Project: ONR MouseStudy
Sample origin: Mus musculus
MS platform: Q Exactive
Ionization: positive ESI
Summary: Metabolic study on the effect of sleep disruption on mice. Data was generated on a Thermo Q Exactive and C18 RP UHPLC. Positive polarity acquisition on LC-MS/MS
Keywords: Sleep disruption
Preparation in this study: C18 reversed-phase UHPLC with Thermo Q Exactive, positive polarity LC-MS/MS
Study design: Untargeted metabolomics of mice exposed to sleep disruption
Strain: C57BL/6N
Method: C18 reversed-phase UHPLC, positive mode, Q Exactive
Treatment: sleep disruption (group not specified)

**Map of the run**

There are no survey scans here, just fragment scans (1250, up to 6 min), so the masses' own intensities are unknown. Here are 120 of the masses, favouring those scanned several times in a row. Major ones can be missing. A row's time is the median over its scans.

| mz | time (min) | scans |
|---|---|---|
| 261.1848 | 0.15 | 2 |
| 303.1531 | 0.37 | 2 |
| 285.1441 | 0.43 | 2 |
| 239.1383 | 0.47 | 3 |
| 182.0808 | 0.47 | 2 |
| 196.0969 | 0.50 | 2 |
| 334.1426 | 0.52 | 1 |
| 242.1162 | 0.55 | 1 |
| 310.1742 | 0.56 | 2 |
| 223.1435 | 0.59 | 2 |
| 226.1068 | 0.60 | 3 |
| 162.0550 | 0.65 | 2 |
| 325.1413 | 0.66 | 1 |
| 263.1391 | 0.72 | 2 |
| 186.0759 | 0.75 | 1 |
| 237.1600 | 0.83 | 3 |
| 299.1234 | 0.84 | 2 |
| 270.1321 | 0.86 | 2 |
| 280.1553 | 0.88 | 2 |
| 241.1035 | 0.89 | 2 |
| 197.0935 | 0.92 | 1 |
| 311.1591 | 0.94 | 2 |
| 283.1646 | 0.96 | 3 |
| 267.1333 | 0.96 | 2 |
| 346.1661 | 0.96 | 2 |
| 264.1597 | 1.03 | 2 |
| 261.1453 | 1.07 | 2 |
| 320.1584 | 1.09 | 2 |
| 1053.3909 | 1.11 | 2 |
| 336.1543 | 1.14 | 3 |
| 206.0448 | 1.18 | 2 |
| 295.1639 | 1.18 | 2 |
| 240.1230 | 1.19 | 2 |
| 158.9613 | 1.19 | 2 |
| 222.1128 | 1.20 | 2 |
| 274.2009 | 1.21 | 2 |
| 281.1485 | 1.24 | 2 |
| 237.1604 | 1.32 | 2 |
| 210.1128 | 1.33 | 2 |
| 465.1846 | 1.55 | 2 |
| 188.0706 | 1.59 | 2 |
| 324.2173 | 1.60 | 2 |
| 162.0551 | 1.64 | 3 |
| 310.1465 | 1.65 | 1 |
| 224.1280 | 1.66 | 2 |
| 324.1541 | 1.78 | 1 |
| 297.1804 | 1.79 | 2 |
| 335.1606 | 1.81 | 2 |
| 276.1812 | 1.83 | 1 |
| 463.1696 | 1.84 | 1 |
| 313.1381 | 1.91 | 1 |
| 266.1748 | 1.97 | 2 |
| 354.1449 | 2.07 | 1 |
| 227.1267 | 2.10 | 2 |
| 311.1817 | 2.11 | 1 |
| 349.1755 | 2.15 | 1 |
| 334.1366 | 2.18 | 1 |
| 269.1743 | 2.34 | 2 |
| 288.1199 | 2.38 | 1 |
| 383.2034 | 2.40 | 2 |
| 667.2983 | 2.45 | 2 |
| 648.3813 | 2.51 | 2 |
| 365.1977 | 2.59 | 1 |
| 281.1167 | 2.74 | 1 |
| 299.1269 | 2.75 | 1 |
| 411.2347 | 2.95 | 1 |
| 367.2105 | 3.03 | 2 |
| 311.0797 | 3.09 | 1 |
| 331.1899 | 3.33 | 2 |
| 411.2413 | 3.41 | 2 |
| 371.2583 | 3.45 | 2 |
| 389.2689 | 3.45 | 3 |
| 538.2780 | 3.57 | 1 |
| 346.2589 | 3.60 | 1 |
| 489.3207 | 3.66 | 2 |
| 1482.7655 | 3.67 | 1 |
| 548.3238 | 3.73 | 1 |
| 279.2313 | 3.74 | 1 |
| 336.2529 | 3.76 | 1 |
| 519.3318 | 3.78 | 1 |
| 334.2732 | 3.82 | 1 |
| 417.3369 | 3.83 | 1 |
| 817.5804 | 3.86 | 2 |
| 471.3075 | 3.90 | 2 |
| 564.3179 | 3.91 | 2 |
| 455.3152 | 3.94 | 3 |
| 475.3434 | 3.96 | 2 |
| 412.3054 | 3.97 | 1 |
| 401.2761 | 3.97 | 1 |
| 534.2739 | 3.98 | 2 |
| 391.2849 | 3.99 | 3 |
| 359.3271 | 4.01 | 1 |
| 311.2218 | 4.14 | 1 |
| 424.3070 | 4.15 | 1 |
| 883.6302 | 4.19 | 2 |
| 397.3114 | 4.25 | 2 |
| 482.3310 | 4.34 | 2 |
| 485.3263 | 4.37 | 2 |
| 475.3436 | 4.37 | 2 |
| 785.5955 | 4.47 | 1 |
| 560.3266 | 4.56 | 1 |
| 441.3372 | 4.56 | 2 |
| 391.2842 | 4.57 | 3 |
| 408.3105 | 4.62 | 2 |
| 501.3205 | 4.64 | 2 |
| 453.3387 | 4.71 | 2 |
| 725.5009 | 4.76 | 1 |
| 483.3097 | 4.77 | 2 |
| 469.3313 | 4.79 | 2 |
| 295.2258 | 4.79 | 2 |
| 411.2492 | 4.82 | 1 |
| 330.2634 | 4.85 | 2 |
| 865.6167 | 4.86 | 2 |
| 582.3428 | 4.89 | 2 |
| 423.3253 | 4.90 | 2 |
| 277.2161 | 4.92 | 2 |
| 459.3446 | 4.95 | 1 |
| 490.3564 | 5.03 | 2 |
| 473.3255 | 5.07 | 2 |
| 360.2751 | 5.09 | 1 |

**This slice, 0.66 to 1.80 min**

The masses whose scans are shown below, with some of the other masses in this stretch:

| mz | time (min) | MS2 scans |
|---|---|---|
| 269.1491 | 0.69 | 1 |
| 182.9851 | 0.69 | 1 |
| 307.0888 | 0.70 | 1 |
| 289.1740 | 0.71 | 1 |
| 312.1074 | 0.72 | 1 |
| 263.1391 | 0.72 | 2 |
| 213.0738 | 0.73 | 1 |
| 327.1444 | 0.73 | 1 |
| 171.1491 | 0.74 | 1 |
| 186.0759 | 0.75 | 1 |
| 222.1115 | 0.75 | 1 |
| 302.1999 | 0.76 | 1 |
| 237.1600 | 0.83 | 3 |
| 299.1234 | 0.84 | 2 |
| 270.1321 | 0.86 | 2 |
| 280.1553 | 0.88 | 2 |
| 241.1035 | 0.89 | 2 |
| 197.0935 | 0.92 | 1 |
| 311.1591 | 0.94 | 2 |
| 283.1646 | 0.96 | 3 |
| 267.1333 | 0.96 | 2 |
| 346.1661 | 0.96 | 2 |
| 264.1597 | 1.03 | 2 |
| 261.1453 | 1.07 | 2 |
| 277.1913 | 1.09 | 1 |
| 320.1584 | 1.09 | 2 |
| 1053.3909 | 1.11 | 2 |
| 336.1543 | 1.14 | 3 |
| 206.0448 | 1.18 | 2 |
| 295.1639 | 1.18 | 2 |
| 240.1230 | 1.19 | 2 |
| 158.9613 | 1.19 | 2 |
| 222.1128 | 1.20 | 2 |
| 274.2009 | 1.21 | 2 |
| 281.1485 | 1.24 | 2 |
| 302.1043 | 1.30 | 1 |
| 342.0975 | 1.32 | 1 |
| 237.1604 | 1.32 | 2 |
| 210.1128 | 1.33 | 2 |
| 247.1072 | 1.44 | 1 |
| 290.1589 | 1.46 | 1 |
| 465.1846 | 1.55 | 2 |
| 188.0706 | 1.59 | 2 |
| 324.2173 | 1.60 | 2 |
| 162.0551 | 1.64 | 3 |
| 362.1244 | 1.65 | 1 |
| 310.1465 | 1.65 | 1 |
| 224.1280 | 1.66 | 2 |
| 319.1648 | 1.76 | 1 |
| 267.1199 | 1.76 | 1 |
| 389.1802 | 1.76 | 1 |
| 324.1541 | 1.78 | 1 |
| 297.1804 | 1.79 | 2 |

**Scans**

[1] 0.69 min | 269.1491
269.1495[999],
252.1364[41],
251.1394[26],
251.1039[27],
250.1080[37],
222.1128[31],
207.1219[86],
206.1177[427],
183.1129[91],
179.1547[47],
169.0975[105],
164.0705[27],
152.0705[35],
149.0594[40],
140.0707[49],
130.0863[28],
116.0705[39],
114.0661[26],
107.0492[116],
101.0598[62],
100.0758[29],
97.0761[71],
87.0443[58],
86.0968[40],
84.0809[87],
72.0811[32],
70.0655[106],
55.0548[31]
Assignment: Ion C13H21N2O4+, likely [M+H]+ of C13H20N2O4; structure open.
Candidates for C13H20N2O4 [M+H]+, with the chance of each: NCCCCNC(Cc1ccc(O)c(O)c1)C(=O)O (in silico), p=0.17 | C#CC1CCOC1C(=O)NCCCCC(N)C(=O)O, p=0.05 | none of these, p=0.78
Assigned peaks: 269.1495 precursor | 251.1394 C13H19N2O3+ | 222.1128 C12H16NO3+ | 206.1177 C12H16NO2+ | 183.1129 C9H15N2O2+ | 179.1547 C11H19N2+ | 169.0975 C8H13N2O2+ | 164.0705 C9H10NO2+ | 152.0705 C8H10NO2+ | 149.0594 C9H9O2+ | 140.0707 C7H10NO2+ | 130.0863 C6H12NO2+ | 116.0705 C5H10NO2+ | 107.0492 C7H7O+ | 101.0598 C5H9O2+ | 100.0758 C5H10NO+ | 97.0761 C5H9N2+ | 87.0443 C4H7O2+ | 86.0968 C5H12N+ | 84.0809 C5H10N+ | 72.0811 C4H10N+ | 70.0655 C4H8N+ | 55.0548 C4H7+

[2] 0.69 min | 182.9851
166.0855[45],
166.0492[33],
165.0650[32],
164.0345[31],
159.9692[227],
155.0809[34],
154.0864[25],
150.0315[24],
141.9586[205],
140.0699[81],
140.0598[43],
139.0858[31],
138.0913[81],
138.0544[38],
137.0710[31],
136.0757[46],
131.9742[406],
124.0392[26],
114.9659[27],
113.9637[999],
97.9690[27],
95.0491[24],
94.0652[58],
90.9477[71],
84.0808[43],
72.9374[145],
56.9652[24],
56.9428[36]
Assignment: Likely inorganic or metal-containing ion.

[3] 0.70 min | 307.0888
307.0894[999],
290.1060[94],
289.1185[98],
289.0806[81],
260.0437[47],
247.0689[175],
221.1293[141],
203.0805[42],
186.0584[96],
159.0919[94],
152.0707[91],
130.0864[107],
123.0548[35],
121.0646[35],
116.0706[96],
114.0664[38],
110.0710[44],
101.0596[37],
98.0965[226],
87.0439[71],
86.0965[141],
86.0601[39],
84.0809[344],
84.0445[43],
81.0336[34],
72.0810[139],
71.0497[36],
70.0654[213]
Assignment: Mass differences fit C2H4O2 to 247.0689. Ranked ion formulas (unconfirmed): C15H13F2N2O3+ 0.78; C9H15N4O8+ 0.19. The first would be C15H12F2N2O3 as [M+H]+. If C15H13F2N2O3+: assigned ions: 247.0689 C13H9F2N2O+, 203.0805 C11H11N2O2+, 152.0707 C8H10NO2+, 123.0548 C6H7N2O+, 121.0646 C8H9O+, 116.0706 C5H10NO2+, 101.0596 C5H9O2+, 87.0439 C4H7O2+, 86.0601 C4H8NO+, 84.0809 C5H10N+, 84.0445 C4H6NO+, 71.0497 C4H7O+, 70.0654 C4H8N+.

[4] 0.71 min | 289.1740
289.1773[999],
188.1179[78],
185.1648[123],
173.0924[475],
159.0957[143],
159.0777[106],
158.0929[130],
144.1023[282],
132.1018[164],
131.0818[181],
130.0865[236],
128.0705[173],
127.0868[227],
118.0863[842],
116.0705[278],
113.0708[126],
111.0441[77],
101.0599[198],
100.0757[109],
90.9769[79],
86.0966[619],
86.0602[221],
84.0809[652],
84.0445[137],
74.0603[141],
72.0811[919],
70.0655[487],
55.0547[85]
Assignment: Best ion formula, uncertain: C13H25N2O5+. This scan alone may not settle the call.
Assigned peaks: 289.1773 precursor | 185.1648 C10H21N2O+ | 173.0924 C7H13N2O3+ | 144.1023 C7H14NO2+ | 132.1018 C6H14NO2+ | 131.0818 C5H11N2O2+ | 130.0865 C6H12NO2+ | 128.0705 C6H10NO2+ | 127.0868 C6H11N2O+ | 118.0863 C5H12NO2+ | 116.0705 C5H10NO2+ | 113.0708 C5H9N2O+ | 111.0441 C6H7O2+ | 101.0599 C5H9O2+ | 100.0757 C5H10NO+ | 86.0966 C5H12N+ | 86.0602 C4H8NO+ | 84.0809 C5H10N+ | 84.0445 C4H6NO+ | 74.0603 C3H8NO+ | 72.0811 C4H10N+ | 70.0655 C4H8N+ | 55.0547 C4H7+

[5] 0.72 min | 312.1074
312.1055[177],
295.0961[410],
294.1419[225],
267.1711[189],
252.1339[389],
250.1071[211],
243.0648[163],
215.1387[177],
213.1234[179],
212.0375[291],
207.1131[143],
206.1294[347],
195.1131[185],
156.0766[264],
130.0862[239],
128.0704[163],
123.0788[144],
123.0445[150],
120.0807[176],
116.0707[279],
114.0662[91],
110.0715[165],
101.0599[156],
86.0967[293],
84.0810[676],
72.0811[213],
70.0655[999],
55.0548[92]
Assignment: Fragments with one fitting formula: 123.0445 C7H7O2+, 120.0807 C8H10N+, 116.0707 C5H10NO2+, 86.0967 C5H12N+, 84.0810 C5H10N+, 72.0811 C4H10N+, 70.0655 C4H8N+, 55.0548 C4H7+. Often a marker: 120.0807 (phenylalanine immonium), 86.0967 (leucine or isoleucine immonium), 84.0810 (lysine or pipecolate immonium); isomers are possible.

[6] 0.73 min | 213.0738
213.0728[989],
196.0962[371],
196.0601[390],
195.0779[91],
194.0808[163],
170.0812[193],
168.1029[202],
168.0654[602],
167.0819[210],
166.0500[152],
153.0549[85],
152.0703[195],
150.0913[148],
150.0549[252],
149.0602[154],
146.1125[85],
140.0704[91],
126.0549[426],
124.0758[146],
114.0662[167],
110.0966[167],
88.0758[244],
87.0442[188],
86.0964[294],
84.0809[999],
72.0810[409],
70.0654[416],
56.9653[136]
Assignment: Fragments with one fitting formula: 87.0442 C4H7O2+, 70.0654 C4H8N+. Often a marker: 70.0654 (proline immonium); isomers are possible.

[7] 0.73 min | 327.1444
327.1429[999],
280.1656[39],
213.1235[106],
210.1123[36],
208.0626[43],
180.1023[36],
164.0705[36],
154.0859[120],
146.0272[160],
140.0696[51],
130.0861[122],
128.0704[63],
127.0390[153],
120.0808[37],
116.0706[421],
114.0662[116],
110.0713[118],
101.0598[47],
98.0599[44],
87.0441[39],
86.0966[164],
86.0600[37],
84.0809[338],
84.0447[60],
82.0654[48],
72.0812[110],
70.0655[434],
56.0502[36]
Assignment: Fragments with one fitting formula: 120.0808 C8H10N+, 116.0706 C5H10NO2+, 87.0441 C4H7O2+, 86.0966 C5H12N+, 86.0600 C4H8NO+, 84.0809 C5H10N+, 84.0447 C4H6NO+, 82.0654 C5H8N+, 72.0812 C4H10N+, 70.0655 C4H8N+, 56.0502 C3H6N+. Often a marker: 86.0966 (leucine or isoleucine immonium), 84.0809 (lysine or pipecolate immonium), 70.0655 (proline immonium); isomers are possible. Ranked ion formulas (unconfirmed): C17H19N4O3+ 0.28.

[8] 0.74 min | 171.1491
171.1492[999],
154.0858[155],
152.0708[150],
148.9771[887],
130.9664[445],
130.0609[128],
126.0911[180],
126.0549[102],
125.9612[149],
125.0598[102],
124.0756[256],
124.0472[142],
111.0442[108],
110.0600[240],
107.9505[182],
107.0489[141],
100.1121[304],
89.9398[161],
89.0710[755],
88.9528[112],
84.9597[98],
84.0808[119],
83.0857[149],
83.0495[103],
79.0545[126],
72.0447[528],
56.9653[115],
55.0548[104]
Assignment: Ion C9H19N2O+, likely [M+H]+ of C9H18N2O; structure open.

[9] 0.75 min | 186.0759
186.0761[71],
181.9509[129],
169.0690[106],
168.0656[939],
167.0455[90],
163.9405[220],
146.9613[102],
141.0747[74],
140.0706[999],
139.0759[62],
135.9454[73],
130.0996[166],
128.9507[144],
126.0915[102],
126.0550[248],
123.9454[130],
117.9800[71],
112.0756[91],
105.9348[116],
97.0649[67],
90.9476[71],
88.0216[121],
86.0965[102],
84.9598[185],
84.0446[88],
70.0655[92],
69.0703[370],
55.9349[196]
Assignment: Ion C8H12NO4+, likely [M+H]+ of C8H11NO4; structure open.
Assigned peaks: 186.0761 precursor | 168.0656 C8H10NO3+ | 140.0706 C7H10NO2+ | 126.0550 C6H8NO2+ | 112.0756 C6H10NO+ | 97.0649 C6H9O+ | 86.0965 C5H12N+ | 84.0446 C4H6NO+ | 70.0655 C4H8N+ | 69.0703 C5H9+

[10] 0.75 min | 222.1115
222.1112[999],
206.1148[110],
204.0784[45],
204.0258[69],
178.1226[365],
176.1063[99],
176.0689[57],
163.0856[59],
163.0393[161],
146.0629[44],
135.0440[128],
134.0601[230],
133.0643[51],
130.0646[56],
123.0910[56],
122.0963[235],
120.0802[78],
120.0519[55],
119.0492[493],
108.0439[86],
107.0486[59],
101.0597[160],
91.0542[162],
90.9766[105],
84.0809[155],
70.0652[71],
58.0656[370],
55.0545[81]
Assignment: Composition C12H16NO3+; not identified further. This scan alone may not settle the call.
Assigned peaks: 222.1112 precursor | 178.1226 C11H16NO+ | 176.1063 C11H14NO+ | 163.0393 C9H7O3+ | 135.0440 C8H7O2+ | 134.0601 C8H8NO+ | 133.0643 C9H9O+ | 130.0646 C9H8N+ | 122.0963 C8H12N+ | 120.0802 C8H10N+ | 119.0492 C8H7O+ | 108.0439 C6H6NO+ | 107.0486 C7H7O+ | 101.0597 C5H9O2+ | 91.0542 C7H7+ | 84.0809 C5H10N+ | 70.0652 C4H8N+ | 58.0656 C3H8N+ | 55.0545 C4H7+

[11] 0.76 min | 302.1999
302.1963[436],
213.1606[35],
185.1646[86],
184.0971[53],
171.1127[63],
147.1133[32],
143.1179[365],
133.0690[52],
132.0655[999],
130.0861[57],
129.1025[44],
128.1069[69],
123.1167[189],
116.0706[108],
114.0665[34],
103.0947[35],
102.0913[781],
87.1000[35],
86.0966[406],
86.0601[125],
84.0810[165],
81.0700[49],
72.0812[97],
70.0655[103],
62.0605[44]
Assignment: Fragments with one fitting formula: 123.1167 C9H15+, 86.0966 C5H12N+, 86.0601 C4H8NO+, 84.0810 C5H10N+, 72.0812 C4H10N+, 70.0655 C4H8N+. Often a marker: 86.0966 (leucine or isoleucine immonium), 84.0810 (lysine or pipecolate immonium); isomers are possible.

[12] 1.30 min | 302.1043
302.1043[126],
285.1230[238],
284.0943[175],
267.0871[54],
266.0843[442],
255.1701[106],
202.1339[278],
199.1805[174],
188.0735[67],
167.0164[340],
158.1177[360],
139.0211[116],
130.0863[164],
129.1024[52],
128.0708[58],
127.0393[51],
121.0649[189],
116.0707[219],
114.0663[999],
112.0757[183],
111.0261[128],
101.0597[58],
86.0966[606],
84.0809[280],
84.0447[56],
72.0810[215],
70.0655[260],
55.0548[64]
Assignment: Best ion formula, uncertain: C17H12N5O+.

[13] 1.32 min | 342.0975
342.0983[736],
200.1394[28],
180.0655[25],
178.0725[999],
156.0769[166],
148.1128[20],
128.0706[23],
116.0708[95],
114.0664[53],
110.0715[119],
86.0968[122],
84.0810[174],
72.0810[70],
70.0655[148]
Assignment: Fragments with one fitting formula: 116.0708 C5H10NO2+, 86.0968 C5H12N+, 84.0810 C5H10N+, 72.0810 C4H10N+, 70.0655 C4H8N+. Often a marker: 84.0810 (lysine or pipecolate immonium); isomers are possible.

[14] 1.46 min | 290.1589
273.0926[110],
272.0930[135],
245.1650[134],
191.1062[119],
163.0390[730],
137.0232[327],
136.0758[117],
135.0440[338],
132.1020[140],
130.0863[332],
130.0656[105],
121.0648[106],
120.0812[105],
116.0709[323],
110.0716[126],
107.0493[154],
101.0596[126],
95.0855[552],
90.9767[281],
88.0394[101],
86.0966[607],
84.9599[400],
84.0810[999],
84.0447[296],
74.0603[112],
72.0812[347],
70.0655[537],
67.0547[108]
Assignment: Fragments with one fitting formula: 130.0656 C9H8N+, 120.0812 C8H10N+, 116.0709 C5H10NO2+, 95.0855 C7H11+, 88.0394 C3H6NO2+, 86.0966 C5H12N+, 84.0810 C5H10N+, 84.0447 C4H6NO+, 74.0603 C3H8NO+, 72.0812 C4H10N+, 70.0655 C4H8N+, 67.0547 C5H7+. Often a marker: 86.0966 (leucine or isoleucine immonium), 84.0810 (lysine or pipecolate immonium), 84.0447 (glutamate or glutamine fragment); isomers are possible.

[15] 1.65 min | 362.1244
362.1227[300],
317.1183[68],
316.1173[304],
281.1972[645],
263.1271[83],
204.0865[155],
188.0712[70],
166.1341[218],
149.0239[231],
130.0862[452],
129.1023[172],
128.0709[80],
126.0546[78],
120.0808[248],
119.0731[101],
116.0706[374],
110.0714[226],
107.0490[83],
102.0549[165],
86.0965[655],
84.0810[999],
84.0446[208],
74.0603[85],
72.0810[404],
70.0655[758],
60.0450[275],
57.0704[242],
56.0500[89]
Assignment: Fragments with one fitting formula: 120.0808 C8H10N+, 116.0706 C5H10NO2+, 102.0549 C4H8NO2+, 86.0965 C5H12N+, 84.0810 C5H10N+, 84.0446 C4H6NO+, 74.0603 C3H8NO+, 72.0810 C4H10N+, 70.0655 C4H8N+, 60.0450 C2H6NO+, 57.0704 C4H9+, 56.0500 C3H6N+. Often a marker: 120.0808 (phenylalanine immonium), 86.0965 (leucine or isoleucine immonium), 84.0810 (lysine or pipecolate immonium); isomers are possible.

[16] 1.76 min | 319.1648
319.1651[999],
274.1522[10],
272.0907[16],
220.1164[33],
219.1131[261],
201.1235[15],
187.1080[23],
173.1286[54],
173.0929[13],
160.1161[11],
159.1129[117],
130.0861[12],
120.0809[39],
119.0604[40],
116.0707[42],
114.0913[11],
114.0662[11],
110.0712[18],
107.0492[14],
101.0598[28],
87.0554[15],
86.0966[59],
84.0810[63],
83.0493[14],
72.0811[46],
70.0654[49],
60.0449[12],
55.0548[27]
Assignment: Ion C17H23N2O4+, likely [M+H]+ of C17H22N2O4; structure open. This scan alone may not settle the call.
Assigned peaks: 319.1651 precursor | 219.1131 C12H15N2O2+ | 201.1235 C9H17N2O3+ | 187.1080 C8H15N2O3+ | 173.1286 C8H17N2O2+ | 173.0929 C7H13N2O3+ | 159.1129 C7H15N2O2+ | 130.0861 C6H12NO2+ | 120.0809 C8H10N+ | 119.0604 C7H7N2+ | 116.0707 C5H10NO2+ | 114.0913 C6H12NO+ | 107.0492 C7H7O+ | 101.0598 C5H9O2+ | 87.0554 C3H7N2O+ | 86.0966 C5H12N+ | 84.0810 C5H10N+ | 83.0493 C5H7O+ | 72.0811 C4H10N+ | 70.0654 C4H8N+ | 60.0449 C2H6NO+ | 55.0548 C4H7+

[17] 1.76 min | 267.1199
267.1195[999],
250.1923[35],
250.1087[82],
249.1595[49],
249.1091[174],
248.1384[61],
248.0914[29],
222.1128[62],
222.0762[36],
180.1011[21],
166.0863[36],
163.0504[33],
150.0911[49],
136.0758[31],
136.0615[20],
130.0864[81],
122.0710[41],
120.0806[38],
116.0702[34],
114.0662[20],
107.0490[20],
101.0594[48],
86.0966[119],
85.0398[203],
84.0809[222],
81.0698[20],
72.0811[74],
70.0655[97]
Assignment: Mass differences fit H2O to 249.1091. Ranked ion formulas (unconfirmed): C10H15N6O3+ 0.80. The first would be C10H14N6O3 as [M+H]+. If C10H15N6O3+: fragment formulas: 249.1091 C10H13N6O2+, 163.0504 C8H7N2O2+, 136.0615 C5H6N5+, 130.0864 C6H12NO2+, 122.0710 C6H8N3+, 116.0702 C5H10NO2+, 114.0662 C4H8N3O+, 101.0594 C5H9O2+, 86.0966 C5H12N+, 85.0398 C3H5N2O+, 84.0809 C5H10N+, 81.0698 C6H9+, 72.0811 C4H10N+, 70.0655 C4H8N+.

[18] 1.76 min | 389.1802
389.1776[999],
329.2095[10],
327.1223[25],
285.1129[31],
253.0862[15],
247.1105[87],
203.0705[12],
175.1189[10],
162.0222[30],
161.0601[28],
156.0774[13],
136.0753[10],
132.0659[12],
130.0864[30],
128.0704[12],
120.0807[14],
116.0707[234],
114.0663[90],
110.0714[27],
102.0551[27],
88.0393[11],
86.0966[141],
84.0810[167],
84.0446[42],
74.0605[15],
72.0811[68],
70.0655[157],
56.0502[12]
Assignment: Fragments with one fitting formula: 132.0659 C5H10NO3+, 120.0807 C8H10N+, 116.0707 C5H10NO2+, 102.0551 C4H8NO2+, 86.0966 C5H12N+, 84.0810 C5H10N+, 84.0446 C4H6NO+, 74.0605 C3H8NO+, 72.0811 C4H10N+, 70.0655 C4H8N+, 56.0502 C3H6N+. Often a marker: 86.0966 (leucine or isoleucine immonium), 84.0810 (lysine or pipecolate immonium), 84.0446 (glutamate or glutamine fragment); isomers are possible.

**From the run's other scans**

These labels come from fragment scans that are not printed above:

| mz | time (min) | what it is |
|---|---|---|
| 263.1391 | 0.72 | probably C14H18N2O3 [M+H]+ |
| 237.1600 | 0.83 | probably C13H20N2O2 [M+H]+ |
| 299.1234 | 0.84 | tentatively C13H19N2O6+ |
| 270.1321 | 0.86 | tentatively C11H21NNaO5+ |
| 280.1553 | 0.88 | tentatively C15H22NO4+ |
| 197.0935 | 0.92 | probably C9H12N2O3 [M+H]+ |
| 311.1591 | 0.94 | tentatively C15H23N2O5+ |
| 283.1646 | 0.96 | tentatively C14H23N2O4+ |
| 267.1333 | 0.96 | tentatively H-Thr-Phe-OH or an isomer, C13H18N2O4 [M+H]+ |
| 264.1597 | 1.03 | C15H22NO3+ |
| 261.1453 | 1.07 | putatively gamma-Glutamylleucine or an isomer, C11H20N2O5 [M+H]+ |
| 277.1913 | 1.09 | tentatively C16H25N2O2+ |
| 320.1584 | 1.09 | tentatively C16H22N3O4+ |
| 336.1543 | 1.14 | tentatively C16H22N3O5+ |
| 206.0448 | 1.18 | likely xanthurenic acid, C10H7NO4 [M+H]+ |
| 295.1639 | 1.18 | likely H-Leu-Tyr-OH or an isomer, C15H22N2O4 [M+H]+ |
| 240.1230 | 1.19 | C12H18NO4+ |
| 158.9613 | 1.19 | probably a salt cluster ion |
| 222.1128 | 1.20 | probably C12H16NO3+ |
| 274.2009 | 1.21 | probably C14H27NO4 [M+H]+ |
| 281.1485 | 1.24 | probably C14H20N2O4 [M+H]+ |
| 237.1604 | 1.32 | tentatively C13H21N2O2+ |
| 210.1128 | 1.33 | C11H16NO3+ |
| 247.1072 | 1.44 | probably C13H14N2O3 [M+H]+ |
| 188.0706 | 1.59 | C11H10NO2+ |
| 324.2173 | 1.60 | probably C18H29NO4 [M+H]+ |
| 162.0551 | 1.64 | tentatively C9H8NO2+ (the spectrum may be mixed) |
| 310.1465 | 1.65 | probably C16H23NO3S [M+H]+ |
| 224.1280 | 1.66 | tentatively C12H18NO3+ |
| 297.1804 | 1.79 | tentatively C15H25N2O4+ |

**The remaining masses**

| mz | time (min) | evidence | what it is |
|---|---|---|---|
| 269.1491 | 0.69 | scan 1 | probably C13H20N2O4 [M+H]+ |
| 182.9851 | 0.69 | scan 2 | probably an inorganic or metal-containing ion |
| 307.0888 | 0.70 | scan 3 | unknown |
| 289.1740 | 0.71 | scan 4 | tentatively C13H25N2O5+ |
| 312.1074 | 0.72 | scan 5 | unknown |
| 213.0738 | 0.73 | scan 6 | unknown |
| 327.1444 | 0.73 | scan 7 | unknown |
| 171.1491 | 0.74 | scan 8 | probably C9H18N2O [M+H]+ |
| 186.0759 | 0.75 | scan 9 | probably C8H11NO4 [M+H]+ |
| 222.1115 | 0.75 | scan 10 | probably C12H16NO3+ |
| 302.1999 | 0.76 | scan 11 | unknown |
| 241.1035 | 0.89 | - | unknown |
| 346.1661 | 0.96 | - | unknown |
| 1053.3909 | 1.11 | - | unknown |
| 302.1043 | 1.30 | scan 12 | tentatively C17H12N5O+ |
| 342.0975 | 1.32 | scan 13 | unknown |
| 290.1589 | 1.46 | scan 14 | unknown |
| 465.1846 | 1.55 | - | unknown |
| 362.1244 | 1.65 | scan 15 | unknown |
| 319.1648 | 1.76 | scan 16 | probably C17H22N2O4 [M+H]+ |
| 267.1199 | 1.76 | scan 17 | unknown |
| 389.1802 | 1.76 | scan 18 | unknown |
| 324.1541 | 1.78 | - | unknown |